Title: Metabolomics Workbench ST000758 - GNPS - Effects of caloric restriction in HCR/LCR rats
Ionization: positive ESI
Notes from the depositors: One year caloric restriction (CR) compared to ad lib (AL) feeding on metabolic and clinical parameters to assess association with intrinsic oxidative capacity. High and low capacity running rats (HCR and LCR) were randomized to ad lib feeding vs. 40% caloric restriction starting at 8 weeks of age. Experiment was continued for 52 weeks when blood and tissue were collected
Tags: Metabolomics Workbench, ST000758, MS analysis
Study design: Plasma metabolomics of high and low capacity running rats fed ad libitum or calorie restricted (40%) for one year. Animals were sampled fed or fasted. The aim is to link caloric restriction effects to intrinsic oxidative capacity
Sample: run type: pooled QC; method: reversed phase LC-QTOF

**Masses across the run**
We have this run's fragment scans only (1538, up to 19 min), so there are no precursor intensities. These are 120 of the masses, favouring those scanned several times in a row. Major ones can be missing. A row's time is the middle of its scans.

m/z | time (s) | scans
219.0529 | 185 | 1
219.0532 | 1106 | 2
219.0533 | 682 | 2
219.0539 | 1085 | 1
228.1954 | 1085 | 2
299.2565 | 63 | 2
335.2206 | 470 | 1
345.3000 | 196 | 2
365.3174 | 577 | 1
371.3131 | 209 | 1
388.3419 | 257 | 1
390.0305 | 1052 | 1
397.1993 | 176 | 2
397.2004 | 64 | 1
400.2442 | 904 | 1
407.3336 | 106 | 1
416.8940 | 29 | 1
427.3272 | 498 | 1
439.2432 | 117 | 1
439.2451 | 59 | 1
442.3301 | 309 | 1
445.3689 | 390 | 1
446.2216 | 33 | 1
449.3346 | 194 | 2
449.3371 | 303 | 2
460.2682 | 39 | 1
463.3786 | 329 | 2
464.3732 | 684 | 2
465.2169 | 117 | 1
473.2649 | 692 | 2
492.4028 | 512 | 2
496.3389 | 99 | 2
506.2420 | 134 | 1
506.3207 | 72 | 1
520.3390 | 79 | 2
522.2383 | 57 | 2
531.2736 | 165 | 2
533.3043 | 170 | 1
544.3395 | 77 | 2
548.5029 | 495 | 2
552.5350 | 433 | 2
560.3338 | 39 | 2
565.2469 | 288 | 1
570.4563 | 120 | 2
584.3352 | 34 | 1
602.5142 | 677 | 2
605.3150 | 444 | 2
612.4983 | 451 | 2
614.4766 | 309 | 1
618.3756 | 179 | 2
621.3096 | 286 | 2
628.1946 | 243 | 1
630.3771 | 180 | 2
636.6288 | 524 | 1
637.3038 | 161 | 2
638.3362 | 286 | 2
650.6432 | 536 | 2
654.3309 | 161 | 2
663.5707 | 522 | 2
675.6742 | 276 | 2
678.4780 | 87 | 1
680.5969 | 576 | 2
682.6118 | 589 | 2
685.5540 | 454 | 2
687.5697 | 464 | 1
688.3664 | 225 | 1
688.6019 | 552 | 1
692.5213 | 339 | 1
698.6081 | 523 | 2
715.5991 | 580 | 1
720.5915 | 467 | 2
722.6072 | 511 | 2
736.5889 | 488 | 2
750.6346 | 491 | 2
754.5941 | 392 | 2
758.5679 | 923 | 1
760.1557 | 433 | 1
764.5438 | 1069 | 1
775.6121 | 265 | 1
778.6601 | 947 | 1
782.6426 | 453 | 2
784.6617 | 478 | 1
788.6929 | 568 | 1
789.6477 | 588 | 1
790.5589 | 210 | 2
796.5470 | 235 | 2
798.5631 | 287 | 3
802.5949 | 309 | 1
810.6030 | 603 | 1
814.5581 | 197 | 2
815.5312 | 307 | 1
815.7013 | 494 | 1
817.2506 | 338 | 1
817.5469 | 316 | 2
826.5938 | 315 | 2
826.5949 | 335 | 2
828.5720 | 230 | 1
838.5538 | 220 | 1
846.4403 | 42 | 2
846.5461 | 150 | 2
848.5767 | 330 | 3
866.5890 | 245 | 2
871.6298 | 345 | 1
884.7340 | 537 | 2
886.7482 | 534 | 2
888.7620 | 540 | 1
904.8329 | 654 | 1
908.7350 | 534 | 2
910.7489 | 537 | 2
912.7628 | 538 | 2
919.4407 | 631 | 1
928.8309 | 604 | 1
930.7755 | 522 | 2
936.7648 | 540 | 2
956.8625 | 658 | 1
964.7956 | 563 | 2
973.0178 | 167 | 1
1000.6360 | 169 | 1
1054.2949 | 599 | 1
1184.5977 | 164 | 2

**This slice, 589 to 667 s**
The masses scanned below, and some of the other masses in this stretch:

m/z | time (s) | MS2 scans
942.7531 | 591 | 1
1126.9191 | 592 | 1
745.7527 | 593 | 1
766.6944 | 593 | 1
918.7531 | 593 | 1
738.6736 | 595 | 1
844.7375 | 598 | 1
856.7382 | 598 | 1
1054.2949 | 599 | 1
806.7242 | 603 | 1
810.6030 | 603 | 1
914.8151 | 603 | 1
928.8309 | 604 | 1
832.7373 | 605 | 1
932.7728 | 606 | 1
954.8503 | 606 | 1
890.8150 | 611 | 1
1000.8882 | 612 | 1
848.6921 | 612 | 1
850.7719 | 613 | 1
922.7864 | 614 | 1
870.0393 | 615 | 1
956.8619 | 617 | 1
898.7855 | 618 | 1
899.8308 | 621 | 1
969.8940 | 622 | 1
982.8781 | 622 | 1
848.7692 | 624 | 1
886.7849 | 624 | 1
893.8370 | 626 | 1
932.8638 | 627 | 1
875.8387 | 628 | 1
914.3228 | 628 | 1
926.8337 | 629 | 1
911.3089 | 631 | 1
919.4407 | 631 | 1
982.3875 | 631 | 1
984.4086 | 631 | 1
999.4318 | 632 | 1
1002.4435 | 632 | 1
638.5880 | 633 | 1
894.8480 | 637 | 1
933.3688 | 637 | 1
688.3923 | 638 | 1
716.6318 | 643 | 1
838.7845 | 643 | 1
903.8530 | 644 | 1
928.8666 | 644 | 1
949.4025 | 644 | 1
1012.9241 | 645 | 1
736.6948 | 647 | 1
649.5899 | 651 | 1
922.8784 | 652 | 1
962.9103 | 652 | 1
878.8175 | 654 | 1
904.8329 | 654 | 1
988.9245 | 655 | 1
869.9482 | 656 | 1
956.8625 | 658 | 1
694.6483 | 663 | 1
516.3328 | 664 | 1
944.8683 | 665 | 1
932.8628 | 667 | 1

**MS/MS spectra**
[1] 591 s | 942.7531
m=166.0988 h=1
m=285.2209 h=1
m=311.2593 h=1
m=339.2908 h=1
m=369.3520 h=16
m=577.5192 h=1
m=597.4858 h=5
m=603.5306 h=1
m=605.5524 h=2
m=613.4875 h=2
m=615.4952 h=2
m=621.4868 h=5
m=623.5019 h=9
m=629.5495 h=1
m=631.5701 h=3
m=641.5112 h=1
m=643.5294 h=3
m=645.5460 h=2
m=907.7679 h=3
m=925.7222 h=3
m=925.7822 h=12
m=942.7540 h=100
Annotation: triacylglycerol; TG 58:11; C61H96O6; [M+NH4]+. Sum composition; the individual chains are not resolved.
Fragment ions:
m/z 942.7540 precursor
m/z 645.5460 C41H73O5+
m/z 643.5294 C41H71O5+
m/z 641.5112 C41H69O5+
m/z 629.5495 C41H73O4+
m/z 623.5019 C41H67O4+
m/z 621.4868 C41H65O4+
m/z 615.4952 C39H67O5+
m/z 613.4875 C42H63NO2+•
m/z 605.5524 C39H73O4+
m/z 597.4858 C39H65O4+
m/z 577.5192 C37H69O4+
m/z 369.3520 C27H45+
m/z 339.2908 C21H39O3+
m/z 311.2593 C19H35O3+
m/z 285.2209 C20H29O+

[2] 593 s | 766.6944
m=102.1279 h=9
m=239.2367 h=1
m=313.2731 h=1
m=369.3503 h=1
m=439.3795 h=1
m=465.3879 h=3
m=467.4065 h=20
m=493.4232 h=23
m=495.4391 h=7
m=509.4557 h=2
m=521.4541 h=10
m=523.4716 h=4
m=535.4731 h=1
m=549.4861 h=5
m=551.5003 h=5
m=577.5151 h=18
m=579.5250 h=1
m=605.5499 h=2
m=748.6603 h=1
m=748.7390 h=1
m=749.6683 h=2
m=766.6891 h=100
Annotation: Composition C47H92NO6+; not identified further.
Fragment ions:
m/z 766.6891 precursor
m/z 749.6683 C47H89O6+
m/z 605.5499 C39H73O4+
m/z 551.5003 C35H67O4+
m/z 549.4861 C35H65O4+
m/z 523.4716 C33H63O4+
m/z 521.4541 C33H61O4+
m/z 509.4557 C32H61O4+
m/z 495.4391 C31H59O4+
m/z 493.4232 C31H57O4+
m/z 369.3503 C27H45+

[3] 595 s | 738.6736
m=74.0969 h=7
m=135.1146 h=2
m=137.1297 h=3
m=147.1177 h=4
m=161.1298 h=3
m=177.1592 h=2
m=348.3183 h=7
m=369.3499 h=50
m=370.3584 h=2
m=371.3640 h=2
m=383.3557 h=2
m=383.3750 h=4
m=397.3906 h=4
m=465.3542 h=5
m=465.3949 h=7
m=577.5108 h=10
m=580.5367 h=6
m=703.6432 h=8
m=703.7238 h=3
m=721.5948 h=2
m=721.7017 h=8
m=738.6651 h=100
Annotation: Fragments with one fitting formula: 147.1177 C11H15+, 74.0969 C4H12N+.

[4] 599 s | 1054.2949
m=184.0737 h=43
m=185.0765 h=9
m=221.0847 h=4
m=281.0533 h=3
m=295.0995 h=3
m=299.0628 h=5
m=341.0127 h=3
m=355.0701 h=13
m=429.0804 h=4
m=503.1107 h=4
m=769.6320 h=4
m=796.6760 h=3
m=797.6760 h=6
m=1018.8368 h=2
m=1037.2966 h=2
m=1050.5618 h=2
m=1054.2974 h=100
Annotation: Reads as siloxane background ion. This scan alone may not settle the call.

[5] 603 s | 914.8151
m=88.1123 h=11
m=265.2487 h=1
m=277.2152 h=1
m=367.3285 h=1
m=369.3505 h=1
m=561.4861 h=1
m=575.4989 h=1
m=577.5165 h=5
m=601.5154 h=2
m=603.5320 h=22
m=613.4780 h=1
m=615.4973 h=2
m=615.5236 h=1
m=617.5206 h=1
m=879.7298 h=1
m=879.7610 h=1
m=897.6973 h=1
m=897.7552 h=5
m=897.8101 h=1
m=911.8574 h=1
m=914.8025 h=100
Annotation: Composition C58H108NO6+; not identified further.
Fragment ions:
m/z 615.4973 C39H67O5+
m/z 603.5320 C39H71O4+
m/z 577.5165 C37H69O4+
m/z 561.4861 C36H65O4+
m/z 369.3505 C27H45+

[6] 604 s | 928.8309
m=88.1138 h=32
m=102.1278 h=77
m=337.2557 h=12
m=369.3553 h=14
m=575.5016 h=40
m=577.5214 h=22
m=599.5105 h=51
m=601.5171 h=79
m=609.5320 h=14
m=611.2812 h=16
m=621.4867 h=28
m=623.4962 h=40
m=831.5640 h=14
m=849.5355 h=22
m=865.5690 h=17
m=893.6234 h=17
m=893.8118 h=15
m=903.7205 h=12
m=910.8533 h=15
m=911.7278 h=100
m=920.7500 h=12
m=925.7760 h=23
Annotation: Composition C59H110NO6+; not identified further.

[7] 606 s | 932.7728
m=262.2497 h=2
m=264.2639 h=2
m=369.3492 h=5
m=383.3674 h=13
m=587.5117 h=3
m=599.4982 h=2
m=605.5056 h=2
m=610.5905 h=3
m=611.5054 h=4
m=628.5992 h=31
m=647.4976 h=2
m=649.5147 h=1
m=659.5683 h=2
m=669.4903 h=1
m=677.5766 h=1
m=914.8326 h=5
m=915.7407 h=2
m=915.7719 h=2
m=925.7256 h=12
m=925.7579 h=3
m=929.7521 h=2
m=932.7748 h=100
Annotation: Best ion formula, uncertain: C60H102NO6+.
Fragment ions:
m/z 932.7748 precursor
m/z 915.7407 C60H99O6+
m/z 611.5054 C40H67O4+
m/z 610.5905 C42H76NO+
m/z 383.3674 C28H47+

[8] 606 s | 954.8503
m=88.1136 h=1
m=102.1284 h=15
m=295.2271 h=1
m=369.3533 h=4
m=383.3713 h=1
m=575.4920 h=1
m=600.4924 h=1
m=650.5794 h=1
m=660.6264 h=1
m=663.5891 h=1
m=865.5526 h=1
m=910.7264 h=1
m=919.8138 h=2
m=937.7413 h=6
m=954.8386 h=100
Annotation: Best ion formula, uncertain: C61H112NO6+. This scan alone may not settle the call.
Fragment ions:
m/z 954.8386 precursor
m/z 919.8138 C61H107O5+
m/z 663.5891 C42H79O5+
m/z 660.6264 C43H82NO3+
m/z 369.3533 C27H45+
m/z 295.2271 C18H31O3+

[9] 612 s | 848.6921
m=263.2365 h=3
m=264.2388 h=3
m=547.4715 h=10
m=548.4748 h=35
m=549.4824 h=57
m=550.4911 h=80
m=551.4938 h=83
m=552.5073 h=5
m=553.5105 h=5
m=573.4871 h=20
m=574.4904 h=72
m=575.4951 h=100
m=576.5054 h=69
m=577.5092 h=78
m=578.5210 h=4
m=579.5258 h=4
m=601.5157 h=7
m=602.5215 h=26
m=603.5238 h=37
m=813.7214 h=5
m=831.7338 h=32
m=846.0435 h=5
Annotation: Best ion formula, uncertain: C49H95NNaO8+. Another ion of the same compound would help confirm this.
Fragment ions:
m/z 601.5157 C37H70NaO4+
m/z 577.5092 C36H67NO4+•
m/z 573.4871 C35H66NaO4+
m/z 549.4824 C33H66NaO4+

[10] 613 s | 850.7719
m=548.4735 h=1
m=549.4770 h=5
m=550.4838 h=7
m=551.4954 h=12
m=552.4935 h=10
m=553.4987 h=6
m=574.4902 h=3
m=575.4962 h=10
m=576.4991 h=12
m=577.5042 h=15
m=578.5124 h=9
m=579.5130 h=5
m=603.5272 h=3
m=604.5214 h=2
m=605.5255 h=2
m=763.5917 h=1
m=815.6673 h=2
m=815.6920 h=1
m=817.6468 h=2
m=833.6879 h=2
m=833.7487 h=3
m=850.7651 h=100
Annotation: Best ion formula, uncertain: C53H102NO6+. The selected precursor is its M+2 isotope peak.

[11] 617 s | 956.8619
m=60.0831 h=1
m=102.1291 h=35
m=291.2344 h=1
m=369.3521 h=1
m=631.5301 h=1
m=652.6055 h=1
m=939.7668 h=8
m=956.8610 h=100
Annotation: Best ion formula, uncertain: C61H114NO6+. This scan alone may not settle the call.

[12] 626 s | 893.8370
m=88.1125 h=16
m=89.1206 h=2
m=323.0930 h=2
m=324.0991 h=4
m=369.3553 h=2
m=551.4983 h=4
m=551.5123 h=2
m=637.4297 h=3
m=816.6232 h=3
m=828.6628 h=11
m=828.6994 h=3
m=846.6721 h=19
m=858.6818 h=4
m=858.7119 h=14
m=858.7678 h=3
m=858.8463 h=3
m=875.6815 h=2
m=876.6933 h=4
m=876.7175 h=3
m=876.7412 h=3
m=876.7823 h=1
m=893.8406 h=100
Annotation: Best ion formula, uncertain: C56H110NO6+. The selected precursor is its M+1 isotope peak.

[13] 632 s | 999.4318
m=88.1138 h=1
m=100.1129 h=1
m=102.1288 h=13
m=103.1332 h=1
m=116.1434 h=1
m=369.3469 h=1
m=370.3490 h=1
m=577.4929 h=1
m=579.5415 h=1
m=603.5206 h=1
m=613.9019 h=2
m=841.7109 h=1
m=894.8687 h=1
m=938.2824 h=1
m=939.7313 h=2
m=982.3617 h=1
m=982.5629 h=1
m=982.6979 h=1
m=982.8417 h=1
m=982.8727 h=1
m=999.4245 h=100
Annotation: Fragments with one fitting formula: 116.1434 C7H18N+, 100.1129 C6H14N+.

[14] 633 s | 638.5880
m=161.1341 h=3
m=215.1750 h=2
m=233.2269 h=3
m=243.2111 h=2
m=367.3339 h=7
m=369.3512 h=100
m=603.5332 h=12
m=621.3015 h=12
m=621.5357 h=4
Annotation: CE 16:2, C43H72O2, [M+NH4]+; cholesteryl ester by its class-specific fragments.
Fragment ions:
m/z 369.3512 C27H45+
m/z 367.3339 C27H43+

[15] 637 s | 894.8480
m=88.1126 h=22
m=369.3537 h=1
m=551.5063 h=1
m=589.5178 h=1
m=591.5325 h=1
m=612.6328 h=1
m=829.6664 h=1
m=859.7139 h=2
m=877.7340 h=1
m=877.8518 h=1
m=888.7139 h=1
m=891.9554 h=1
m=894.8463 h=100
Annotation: Best ion formula, uncertain: C56H112NO6+.

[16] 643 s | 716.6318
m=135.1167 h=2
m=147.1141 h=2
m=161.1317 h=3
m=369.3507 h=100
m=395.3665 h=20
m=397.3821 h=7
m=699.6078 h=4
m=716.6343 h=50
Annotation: Fragments are those of a cholesteryl ester. Mass fits CE 22:5, C49H78O2, as [M+NH4]+. Double-bond position and branching are not determined.
Fragment ions:
m/z 716.6343 precursor
m/z 397.3821 C29H49+
m/z 395.3665 C29H47+
m/z 369.3507 C27H45+

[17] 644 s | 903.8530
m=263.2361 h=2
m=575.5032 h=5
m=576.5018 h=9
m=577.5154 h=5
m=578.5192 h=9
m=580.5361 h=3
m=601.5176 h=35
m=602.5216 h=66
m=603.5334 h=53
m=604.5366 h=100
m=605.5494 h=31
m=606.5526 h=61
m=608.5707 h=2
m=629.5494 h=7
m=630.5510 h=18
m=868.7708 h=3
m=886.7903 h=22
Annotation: Best ion formula, uncertain: C57H111N2O5+. Another ion of the same compound would help confirm this.

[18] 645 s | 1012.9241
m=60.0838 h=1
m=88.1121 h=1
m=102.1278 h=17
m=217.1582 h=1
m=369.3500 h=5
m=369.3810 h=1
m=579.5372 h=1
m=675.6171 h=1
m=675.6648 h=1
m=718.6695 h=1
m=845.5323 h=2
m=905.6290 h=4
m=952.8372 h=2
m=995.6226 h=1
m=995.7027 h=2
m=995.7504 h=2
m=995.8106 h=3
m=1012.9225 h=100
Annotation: Best ion formula, uncertain: C65H122NO6+.
Fragment ions:
m/z 1012.9225 precursor
m/z 718.6695 C46H88NO4+
m/z 675.6648 C45H87O3+
m/z 369.3500 C27H45+

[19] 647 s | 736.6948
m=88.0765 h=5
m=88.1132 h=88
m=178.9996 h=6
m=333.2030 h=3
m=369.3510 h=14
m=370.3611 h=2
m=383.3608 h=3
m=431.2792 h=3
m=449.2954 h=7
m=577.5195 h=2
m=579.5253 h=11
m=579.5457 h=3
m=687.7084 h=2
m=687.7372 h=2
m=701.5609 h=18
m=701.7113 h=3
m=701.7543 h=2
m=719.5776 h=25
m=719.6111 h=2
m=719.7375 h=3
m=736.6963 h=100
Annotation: Best ion formula, uncertain: C50H90NO2+. This scan alone may not settle the call.

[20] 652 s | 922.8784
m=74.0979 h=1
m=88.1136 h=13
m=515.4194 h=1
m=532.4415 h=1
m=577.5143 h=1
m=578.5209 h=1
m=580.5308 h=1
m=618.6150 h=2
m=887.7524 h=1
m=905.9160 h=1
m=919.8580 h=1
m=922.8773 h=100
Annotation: Best ion formula, uncertain: C58H116NO6+.

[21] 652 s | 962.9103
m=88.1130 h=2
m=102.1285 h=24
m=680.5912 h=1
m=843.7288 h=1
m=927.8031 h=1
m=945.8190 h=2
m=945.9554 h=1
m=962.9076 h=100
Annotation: Best ion formula, uncertain: C61H120NO6+. This scan alone may not settle the call.

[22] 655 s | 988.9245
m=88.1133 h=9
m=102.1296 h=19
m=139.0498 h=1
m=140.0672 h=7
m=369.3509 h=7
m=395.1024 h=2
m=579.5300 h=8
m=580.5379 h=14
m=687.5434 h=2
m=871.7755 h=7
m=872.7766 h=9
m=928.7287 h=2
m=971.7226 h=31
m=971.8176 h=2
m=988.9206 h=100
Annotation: Best ion formula, uncertain: C63H122NO6+. This scan alone may not settle the call.

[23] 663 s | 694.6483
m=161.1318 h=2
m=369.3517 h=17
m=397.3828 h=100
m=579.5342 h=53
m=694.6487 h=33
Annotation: Composition C47H84NO2+; not identified further. Likely class: Steroids and steroid derivatives.
Fragment ions:
m/z 694.6487 precursor
m/z 579.5342 C40H69NO+•
m/z 397.3828 C29H49+
m/z 369.3517 C27H45+

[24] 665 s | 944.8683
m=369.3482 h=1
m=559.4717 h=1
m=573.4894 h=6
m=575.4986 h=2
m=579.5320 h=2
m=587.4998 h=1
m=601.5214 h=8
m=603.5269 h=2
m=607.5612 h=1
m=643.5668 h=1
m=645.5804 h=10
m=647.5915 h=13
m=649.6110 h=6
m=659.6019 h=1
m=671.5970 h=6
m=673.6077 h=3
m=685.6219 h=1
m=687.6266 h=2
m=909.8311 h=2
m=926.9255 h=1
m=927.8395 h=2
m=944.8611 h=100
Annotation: Composition C60H114NO6+; not identified further. Likely class: Glycerolipids.
Fragment ions:
m/z 944.8611 precursor
m/z 927.8395 C60H111O6+
m/z 909.8311 C60H109O5+
m/z 687.6266 C45H83O4+
m/z 671.5970 C44H79O4+
m/z 649.6110 C42H81O4+
m/z 645.5804 C42H77O4+
m/z 643.5668 C42H75O4+
m/z 601.5214 C39H69O4+
m/z 579.5320 C37H71O4+
m/z 573.4894 C37H65O4+
m/z 559.4717 C36H63O4+

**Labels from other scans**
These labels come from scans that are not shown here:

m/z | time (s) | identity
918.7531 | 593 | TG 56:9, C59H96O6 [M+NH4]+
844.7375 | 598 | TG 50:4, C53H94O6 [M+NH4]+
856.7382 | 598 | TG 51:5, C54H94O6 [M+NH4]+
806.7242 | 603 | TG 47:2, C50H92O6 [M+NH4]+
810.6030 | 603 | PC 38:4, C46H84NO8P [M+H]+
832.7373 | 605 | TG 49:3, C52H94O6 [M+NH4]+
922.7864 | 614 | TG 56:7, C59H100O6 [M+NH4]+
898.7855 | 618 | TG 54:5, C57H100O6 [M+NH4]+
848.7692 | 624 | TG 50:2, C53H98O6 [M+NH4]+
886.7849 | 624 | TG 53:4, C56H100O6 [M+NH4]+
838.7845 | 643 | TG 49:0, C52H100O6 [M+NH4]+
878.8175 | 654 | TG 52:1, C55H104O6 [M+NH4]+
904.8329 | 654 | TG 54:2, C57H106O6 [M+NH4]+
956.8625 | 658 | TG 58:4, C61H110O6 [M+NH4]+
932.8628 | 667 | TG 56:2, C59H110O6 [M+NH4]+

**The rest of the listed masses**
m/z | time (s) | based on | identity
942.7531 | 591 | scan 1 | TG 58:11, C61H96O6 [M+NH4]+
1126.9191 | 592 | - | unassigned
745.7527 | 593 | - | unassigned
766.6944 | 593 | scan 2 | C47H92NO6+
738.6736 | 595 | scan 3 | unassigned
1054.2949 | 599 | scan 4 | probably a siloxane background ion
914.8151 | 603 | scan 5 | C58H108NO6+
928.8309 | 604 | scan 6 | probably C59H110NO6+
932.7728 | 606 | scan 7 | tentatively C60H102NO6+
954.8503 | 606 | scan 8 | tentatively C61H112NO6+
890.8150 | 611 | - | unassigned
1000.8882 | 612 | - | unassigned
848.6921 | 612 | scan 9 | tentatively C49H95NNaO8+
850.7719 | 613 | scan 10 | perhaps an isotope peak of C53H102NO6+
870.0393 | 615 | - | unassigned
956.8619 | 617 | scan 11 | tentatively C61H114NO6+
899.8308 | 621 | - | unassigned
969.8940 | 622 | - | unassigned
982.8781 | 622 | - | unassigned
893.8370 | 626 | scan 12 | perhaps an isotope peak of C56H110NO6+
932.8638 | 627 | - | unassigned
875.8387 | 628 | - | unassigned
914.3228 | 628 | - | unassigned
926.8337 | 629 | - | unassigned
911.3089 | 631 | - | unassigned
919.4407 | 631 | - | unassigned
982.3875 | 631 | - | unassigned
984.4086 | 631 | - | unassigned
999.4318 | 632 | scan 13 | unassigned
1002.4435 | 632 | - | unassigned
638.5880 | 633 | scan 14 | CE 16:2, C43H72O2 [M+NH4]+
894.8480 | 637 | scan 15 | tentatively C56H112NO6+
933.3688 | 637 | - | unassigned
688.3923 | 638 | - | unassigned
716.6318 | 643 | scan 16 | CE 22:5, C49H78O2 [M+NH4]+
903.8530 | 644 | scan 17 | tentatively C57H111N2O5+
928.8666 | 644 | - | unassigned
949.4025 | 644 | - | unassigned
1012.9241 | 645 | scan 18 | tentatively C65H122NO6+
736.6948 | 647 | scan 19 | tentatively C50H90NO2+
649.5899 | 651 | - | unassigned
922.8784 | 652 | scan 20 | tentatively C58H116NO6+
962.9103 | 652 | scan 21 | tentatively C61H120NO6+
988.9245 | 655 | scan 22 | tentatively C63H122NO6+
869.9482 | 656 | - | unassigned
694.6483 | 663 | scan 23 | C47H84NO2+
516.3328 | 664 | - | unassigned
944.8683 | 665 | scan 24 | C60H114NO6+